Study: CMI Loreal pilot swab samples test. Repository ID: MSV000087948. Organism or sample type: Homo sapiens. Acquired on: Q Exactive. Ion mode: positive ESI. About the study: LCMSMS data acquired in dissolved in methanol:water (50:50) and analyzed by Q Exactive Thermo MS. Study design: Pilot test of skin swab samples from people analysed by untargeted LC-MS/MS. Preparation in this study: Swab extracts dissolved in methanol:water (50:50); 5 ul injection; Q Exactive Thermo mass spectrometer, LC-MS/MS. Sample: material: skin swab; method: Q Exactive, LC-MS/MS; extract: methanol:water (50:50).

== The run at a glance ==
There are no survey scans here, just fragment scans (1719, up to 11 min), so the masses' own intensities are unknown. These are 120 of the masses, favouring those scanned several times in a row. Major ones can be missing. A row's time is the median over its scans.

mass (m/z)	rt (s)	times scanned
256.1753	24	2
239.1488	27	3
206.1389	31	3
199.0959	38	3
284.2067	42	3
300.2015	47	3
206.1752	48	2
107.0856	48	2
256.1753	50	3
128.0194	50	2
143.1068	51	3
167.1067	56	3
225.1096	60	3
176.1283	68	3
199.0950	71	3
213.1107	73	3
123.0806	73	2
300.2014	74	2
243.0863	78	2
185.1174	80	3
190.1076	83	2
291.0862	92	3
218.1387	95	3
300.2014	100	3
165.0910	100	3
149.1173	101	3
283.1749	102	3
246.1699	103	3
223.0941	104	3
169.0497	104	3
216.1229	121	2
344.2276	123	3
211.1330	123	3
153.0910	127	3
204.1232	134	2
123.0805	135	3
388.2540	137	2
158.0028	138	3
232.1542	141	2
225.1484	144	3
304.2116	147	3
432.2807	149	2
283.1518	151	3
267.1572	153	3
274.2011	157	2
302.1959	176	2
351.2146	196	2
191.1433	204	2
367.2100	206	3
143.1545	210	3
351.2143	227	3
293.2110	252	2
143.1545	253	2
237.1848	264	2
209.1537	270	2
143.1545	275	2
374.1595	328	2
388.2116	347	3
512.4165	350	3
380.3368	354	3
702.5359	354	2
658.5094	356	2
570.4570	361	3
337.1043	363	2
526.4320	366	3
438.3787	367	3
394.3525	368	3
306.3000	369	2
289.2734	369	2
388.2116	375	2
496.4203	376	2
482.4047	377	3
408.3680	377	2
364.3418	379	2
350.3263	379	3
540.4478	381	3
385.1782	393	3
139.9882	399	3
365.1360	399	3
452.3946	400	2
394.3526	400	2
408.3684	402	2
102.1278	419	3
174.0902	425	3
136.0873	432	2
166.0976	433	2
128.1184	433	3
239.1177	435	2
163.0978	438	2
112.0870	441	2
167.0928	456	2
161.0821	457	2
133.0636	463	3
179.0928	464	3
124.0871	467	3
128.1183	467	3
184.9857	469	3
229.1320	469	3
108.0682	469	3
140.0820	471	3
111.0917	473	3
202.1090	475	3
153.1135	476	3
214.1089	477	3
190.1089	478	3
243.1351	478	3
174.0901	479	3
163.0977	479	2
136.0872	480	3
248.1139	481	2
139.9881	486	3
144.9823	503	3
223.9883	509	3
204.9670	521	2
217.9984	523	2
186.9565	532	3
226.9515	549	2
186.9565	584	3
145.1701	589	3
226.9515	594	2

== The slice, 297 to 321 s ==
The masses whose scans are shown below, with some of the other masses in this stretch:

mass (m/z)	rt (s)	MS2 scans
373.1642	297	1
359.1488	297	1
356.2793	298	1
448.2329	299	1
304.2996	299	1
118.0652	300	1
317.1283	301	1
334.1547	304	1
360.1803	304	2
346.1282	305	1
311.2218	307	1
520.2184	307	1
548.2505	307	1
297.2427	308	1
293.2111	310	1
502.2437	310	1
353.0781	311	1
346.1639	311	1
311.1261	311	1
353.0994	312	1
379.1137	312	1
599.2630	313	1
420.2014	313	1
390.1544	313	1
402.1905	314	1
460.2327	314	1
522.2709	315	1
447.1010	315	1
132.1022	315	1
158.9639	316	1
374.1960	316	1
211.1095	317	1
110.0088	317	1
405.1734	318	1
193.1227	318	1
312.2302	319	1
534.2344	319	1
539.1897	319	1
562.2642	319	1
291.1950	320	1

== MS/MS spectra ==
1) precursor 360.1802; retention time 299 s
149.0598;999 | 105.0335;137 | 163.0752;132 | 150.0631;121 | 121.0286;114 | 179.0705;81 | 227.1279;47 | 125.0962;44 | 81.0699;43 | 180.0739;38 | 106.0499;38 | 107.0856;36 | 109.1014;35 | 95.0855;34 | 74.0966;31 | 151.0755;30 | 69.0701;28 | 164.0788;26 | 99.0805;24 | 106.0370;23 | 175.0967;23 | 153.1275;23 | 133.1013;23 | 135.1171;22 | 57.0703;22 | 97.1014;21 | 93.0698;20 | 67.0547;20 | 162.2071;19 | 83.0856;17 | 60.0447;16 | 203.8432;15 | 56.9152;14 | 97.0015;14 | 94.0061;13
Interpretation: Best ion formula, uncertain: C20H26NO5+. Estimated probability 0.53.
Peak formulas, by exact mass:
- 227.1279 C12H19O4+
- 179.0705 C10H11O3+
- 163.0752 C10H11O2+
- 149.0598 C9H9O2+
- 125.0962 C8H13O+
- 121.0286 C7H5O2+
- 105.0335 C7H5O+
- 81.0699 C6H9+

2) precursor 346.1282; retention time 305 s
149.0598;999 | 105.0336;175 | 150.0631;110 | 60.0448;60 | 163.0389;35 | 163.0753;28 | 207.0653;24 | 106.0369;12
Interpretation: Ion C18H20NO6+, likely [M+NH4]+ of C18H16O6; structure open. Estimated probability 0.99. Likely class: Benzene and substituted derivatives.
Peak formulas, by exact mass:
- 149.0598 C9H9O2+
- 105.0336 C7H5O+

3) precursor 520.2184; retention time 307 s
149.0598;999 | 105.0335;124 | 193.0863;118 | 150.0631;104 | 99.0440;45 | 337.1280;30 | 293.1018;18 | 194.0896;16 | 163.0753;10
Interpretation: Ion C26H34NO10+, likely [M+NH4]+ of C26H30O10; structure open. Estimated probability 0.97. Likely class: Benzene and substituted derivatives.
Ranked candidates for C26H30O10 [M+NH4]+:
- O=C(CCC(=O)OCCOCCOC(=O)c1ccccc1)OCCOCCOC(=O)c1ccccc1 (in silico) (0.23)
- other (0.77)
Peak formulas, by exact mass:
- 193.0863 C11H13O3+
- 149.0598 C9H9O2+
- 105.0335 C7H5O+
- 99.0440 C5H7O2+

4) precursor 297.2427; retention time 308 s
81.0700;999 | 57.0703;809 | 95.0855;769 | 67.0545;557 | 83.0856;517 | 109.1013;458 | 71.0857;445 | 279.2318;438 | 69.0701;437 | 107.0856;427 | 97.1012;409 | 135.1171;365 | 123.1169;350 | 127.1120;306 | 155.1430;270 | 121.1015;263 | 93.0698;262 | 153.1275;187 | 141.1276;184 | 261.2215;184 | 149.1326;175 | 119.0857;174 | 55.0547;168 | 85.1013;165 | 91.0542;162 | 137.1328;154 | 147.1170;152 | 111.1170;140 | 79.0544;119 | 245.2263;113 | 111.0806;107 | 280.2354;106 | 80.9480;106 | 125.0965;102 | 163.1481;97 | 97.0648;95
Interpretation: A weak lead: FA 18:1;O2, C18H34O4, [M+H-H2O]+. Estimated probability 0.53.
Peak formulas, by exact mass:
- 279.2318 C18H31O2+
- 261.2215 C18H29O+
- 163.1481 C12H19+
- 155.1430 C10H19O+
- 153.1275 C10H17O+
- 149.1326 C11H17+
- 147.1170 C11H15+
- 141.1276 C9H17O+
- 137.1328 C10H17+
- 135.1171 C10H15+
- 127.1120 C8H15O+
- 125.0965 C8H13O+
- 123.1169 C9H15+
- 121.1015 C9H13+
- 119.0857 C9H11+
- 111.1170 C8H15+
- 111.0806 C7H11O+
- 109.1013 C8H13+
- 107.0856 C8H11+
- 97.1012 C7H13+
- 97.0648 C6H9O+
- 95.0855 C7H11+
- 93.0698 C7H9+
- 91.0542 C7H7+
- 85.1013 C6H13+
- 83.0856 C6H11+
- 81.0700 C6H9+
- 79.0544 C6H7+
- 71.0857 C5H11+
- 69.0701 C5H9+
- 67.0545 C5H7+
- 57.0703 C4H9+
- 55.0547 C4H7+

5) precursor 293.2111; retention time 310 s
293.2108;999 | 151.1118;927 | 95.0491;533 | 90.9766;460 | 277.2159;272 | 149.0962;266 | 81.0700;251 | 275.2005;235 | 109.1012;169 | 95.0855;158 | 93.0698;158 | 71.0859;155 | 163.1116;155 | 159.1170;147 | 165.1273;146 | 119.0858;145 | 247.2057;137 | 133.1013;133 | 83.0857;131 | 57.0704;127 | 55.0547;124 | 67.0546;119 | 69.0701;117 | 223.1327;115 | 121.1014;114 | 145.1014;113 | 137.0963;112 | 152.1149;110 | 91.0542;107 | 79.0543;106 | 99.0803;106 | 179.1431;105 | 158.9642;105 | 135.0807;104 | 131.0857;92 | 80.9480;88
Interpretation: Ion formula C18H29O3+; adduct and structure open. Estimated probability 1.00.
Peak formulas, by exact mass:
- 293.2108 C18H29O3+ precursor
- 275.2005 C18H27O2+
- 247.2057 C17H27O+
- 223.1327 C13H19O3+
- 179.1431 C12H19O+
- 165.1273 C11H17O+
- 163.1116 C11H15O+
- 159.1170 C12H15+
- 151.1118 C10H15O+
- 149.0962 C10H13O+
- 145.1014 C11H13+
- 137.0963 C9H13O+
- 135.0807 C9H11O+
- 133.1013 C10H13+
- 131.0857 C10H11+
- 121.1014 C9H13+
- 119.0858 C9H11+
- 109.1012 C8H13+
- 99.0803 C6H11O+
- 95.0855 C7H11+
- 95.0491 C6H7O+
- 93.0698 C7H9+
- 91.0542 C7H7+
- 83.0857 C6H11+
- 81.0700 C6H9+
- 79.0543 C6H7+
- 71.0859 C5H11+
- 69.0701 C5H9+
- 67.0546 C5H7+
- 57.0704 C4H9+
- 55.0547 C4H7+

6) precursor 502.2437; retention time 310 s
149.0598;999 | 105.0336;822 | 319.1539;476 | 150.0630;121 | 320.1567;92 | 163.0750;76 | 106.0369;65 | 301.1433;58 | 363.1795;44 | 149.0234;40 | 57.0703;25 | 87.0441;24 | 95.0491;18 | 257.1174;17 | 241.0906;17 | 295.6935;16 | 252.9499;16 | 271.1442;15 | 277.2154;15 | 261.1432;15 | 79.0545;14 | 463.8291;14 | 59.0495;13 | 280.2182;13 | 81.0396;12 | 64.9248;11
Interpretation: Ion C27H36NO8+, likely [M+NH4]+ of C27H32O8; structure open. Estimated probability 0.97.
Ranked candidates for C27H32O8 [M+NH4]+:
- O=C(CCCCCCCC(=O)OCCOC(=O)c1ccccc1)OCCOC(=O)c1ccccc1 (in silico) (0.17)
- other (0.83)
Peak formulas, by exact mass:
- 363.1795 C20H27O6+
- 319.1539 C18H23O5+
- 301.1433 C18H21O4+
- 163.0750 C10H11O2+
- 149.0598 C9H9O2+
- 149.0234 C8H5O3+
- 105.0336 C7H5O+

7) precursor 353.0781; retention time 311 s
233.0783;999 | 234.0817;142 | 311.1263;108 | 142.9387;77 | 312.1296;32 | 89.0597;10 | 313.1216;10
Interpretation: Ion formula C18H18KO5+; adduct and structure open. This ion alone may not settle the call. Much of the strong signal is not assigned to this ion.

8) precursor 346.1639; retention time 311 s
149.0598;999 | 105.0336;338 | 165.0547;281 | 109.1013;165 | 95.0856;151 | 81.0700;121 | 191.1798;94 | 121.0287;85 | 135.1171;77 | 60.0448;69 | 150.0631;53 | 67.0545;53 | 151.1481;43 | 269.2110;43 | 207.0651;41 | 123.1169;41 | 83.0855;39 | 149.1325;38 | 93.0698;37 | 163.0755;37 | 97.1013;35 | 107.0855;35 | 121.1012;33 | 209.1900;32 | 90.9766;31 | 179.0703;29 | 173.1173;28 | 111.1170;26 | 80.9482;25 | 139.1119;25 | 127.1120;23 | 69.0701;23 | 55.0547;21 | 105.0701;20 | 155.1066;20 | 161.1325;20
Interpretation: Ion C19H24NO5+, likely [M+NH4]+ of C19H20O5; structure open. Estimated probability 0.93.
Ranked candidates for C19H20O5 [M+NH4]+:
- 3-(2-benzoyloxyethoxy)propyl benzoate, O=C(OCCCOCCOC(=O)c1ccccc1)c1ccccc1 (0.07)
- 2-(2-benzoyloxypropoxy)ethyl benzoate, CC(COCCOC(=O)c1ccccc1)OC(=O)c1ccccc1 (0.06)
- other (0.87)
Peak formulas, by exact mass:
- 207.0651 C11H11O4+
- 165.0547 C9H9O3+
- 151.1481 C11H19+
- 149.0598 C9H9O2+
- 135.1171 C10H15+
- 123.1169 C9H15+
- 121.0287 C7H5O2+
- 109.1013 C8H13+
- 105.0336 C7H5O+
- 95.0856 C7H11+
- 81.0700 C6H9+
- 67.0545 C5H7+

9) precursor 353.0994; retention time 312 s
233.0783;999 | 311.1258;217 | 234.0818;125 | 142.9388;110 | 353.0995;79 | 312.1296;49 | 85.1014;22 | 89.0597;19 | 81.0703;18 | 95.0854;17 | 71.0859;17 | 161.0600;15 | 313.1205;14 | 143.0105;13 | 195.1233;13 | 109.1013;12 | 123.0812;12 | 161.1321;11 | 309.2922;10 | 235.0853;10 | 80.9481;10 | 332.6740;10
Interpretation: Ion C18H18NaO6+, likely [M+Na]+ of C18H18O6; structure open. Estimated probability 0.94.
Ranked candidates for C18H18O6 [M+Na]+:
- 4-(2-hydroxybenzoyl)oxybutyl 2-hydroxybenzoate, O=C(OCCCCOC(=O)c1ccccc1O)c1ccccc1O (in silico) (0.15)
- 3-(2-hydroxybenzoyl)oxybutyl 2-hydroxybenzoate, CC(CCOC(=O)c1ccccc1O)OC(=O)c1ccccc1O (0.05)
- other (0.80)
Peak formulas, by exact mass:
- 353.0995 C18H18NaO6+ precursor
- 233.0783 C11H14NaO4+

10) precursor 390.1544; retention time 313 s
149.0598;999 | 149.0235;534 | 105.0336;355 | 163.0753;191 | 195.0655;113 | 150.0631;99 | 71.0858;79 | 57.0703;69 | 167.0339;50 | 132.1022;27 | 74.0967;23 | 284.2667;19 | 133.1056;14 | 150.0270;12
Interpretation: Best ion formula, uncertain: C20H24NO7+. Estimated probability 0.80.
Peak formulas, by exact mass:
- 195.0655 C10H11O4+
- 167.0339 C8H7O4+
- 163.0753 C10H11O2+
- 149.0598 C9H9O2+
- 149.0235 C8H5O3+
- 105.0336 C7H5O+
- 71.0858 C5H11+
- 57.0703 C4H9+

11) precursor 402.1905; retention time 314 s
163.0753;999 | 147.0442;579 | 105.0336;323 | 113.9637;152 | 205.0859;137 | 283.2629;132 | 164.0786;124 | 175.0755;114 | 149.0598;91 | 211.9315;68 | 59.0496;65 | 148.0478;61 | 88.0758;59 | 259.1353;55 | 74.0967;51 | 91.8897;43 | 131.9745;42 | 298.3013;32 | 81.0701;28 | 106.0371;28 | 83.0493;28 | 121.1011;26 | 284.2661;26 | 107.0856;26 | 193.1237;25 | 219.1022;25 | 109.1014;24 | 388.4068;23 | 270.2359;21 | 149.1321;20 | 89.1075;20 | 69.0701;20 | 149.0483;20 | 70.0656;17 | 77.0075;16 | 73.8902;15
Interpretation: Ion C22H28NO6+, likely [M+NH4]+ of C22H24O6; structure open. Estimated probability 0.93.
Peak formulas, by exact mass:
- 205.0859 C12H13O3+
- 175.0755 C11H11O2+
- 163.0753 C10H11O2+
- 149.0598 C9H9O2+
- 147.0442 C9H7O2+
- 105.0336 C7H5O+
- 59.0496 C3H7O+

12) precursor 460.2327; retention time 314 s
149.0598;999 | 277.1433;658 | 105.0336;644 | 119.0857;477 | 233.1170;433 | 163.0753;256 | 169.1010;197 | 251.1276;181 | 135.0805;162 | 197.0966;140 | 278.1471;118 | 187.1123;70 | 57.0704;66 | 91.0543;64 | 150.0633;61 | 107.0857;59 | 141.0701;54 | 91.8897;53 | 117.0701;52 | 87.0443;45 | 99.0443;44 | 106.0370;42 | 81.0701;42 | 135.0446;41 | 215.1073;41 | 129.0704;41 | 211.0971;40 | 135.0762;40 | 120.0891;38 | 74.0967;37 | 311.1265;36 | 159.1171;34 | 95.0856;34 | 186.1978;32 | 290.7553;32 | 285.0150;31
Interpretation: Ion C25H34NO7+, likely [M+NH4]+ of C25H30O7; structure open. Estimated probability 0.91.
Peak formulas, by exact mass:
- 277.1433 C16H21O4+
- 251.1276 C14H19O4+
- 233.1170 C14H17O3+
- 215.1073 C14H15O2+
- 211.0971 C11H15O4+
- 197.0966 C14H13O+
- 187.1123 C13H15O+
- 169.1010 C13H13+
- 163.0753 C10H11O2+
- 149.0598 C9H9O2+
- 141.0701 C11H9+
- 135.0805 C9H11O+
- 135.0446 C8H7O2+
- 129.0704 C10H9+
- 119.0857 C9H11+
- 117.0701 C9H9+
- 107.0857 C8H11+
- 105.0336 C7H5O+
- 99.0443 C5H7O2+
- 91.0543 C7H7+
- 87.0443 C4H7O2+
- 81.0701 C6H9+
- 57.0704 C4H9+

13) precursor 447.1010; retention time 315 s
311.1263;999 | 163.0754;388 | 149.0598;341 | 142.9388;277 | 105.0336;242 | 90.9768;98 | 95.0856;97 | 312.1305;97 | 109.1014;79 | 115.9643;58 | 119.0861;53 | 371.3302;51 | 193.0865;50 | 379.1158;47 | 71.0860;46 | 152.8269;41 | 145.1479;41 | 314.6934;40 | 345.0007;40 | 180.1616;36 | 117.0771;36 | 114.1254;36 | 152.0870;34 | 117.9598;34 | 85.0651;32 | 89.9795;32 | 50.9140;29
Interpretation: By mass alone: 119.0861 C9H11+, 109.1014 C8H13+, 95.0856 C7H11+. No formula scored well. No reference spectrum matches.

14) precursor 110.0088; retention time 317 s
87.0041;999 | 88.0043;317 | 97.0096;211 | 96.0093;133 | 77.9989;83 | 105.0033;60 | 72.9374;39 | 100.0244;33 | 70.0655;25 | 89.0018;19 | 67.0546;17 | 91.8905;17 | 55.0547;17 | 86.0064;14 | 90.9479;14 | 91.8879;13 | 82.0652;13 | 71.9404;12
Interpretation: Probably not a sample metabolite as such: magnesium adduct ion, MgC3H4NO2+. Estimated probability 0.94.

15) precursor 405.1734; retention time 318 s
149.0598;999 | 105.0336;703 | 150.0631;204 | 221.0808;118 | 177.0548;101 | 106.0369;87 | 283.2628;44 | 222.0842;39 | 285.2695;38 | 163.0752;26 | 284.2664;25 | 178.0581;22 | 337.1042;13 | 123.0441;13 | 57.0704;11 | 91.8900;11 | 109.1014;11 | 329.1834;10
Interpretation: Ion C21H26NO7+, likely [M+NH4]+ of C21H22O7; structure open. The selected precursor is its M+1 isotope peak. Estimated probability 0.81.

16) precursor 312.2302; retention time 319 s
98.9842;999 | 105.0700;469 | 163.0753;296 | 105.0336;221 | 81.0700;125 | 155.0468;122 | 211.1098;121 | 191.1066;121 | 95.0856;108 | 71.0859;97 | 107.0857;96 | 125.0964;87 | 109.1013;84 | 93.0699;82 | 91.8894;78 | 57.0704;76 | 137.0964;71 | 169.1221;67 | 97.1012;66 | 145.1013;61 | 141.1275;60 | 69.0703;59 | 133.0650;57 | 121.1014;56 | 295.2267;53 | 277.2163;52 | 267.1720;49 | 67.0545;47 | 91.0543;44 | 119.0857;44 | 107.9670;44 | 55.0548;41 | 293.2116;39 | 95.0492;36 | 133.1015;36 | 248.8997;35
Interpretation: By mass alone: 145.1013 C11H13+, 141.1275 C9H17O+, 137.0964 C9H13O+, 125.0964 C8H13O+, 121.1014 C9H13+, 109.1013 C8H13+, 107.0857 C8H11+, 105.0700 C8H9+, 97.1012 C7H13+, 95.0856 C7H11+, 93.0699 C7H9+, 81.0700 C6H9+, 71.0859 C5H11+, 69.0703 C5H9+, 57.0704 C4H9+. No formula scored well. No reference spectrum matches.

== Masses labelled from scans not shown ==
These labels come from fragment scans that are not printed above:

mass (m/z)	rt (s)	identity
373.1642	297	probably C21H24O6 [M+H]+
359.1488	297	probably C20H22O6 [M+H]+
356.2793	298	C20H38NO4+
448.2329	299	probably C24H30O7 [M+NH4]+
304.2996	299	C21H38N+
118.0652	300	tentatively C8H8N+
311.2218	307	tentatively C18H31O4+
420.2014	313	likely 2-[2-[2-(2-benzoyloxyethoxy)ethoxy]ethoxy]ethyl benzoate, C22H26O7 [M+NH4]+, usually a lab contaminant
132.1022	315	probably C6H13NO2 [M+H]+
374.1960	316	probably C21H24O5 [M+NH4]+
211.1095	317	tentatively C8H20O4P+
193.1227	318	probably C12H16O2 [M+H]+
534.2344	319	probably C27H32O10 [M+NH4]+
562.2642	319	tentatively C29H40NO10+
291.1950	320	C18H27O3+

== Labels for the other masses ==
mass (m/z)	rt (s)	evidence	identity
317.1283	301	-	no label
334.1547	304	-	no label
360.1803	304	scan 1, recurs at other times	tentatively C20H26NO5+ (perhaps background, or a peak's tail)
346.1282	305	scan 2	probably C18H16O6 [M+NH4]+
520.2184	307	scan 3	probably C26H30O10 [M+NH4]+
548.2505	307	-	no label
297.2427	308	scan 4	tentatively FA 18:1;O2, C18H34O4 [M+H-H2O]+
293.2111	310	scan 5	C18H29O3+
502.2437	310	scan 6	probably C27H32O8 [M+NH4]+
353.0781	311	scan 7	probably C18H18KO5+ (the spectrum may be mixed)
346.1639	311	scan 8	probably C19H20O5 [M+NH4]+
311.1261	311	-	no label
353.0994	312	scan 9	probably C18H18O6 [M+Na]+
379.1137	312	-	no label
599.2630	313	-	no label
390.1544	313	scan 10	tentatively C20H24NO7+
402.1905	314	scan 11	probably C22H24O6 [M+NH4]+
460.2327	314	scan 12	probably C25H30O7 [M+NH4]+
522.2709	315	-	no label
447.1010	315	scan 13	no label
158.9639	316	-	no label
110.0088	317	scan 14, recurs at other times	probably a magnesium adduct ion (perhaps background, or a peak's tail)
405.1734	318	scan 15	perhaps an isotope peak of C21H26NO7+
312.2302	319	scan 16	no label
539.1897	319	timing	probably [M+Na]+ of the molecule that gives 534.2344 (C27H32O10)

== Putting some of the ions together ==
- At 319 s, 2 masses probably come from one molecule, C27H32O10: 534.2344 [M+NH4]+ and 539.1897 [M+Na]+.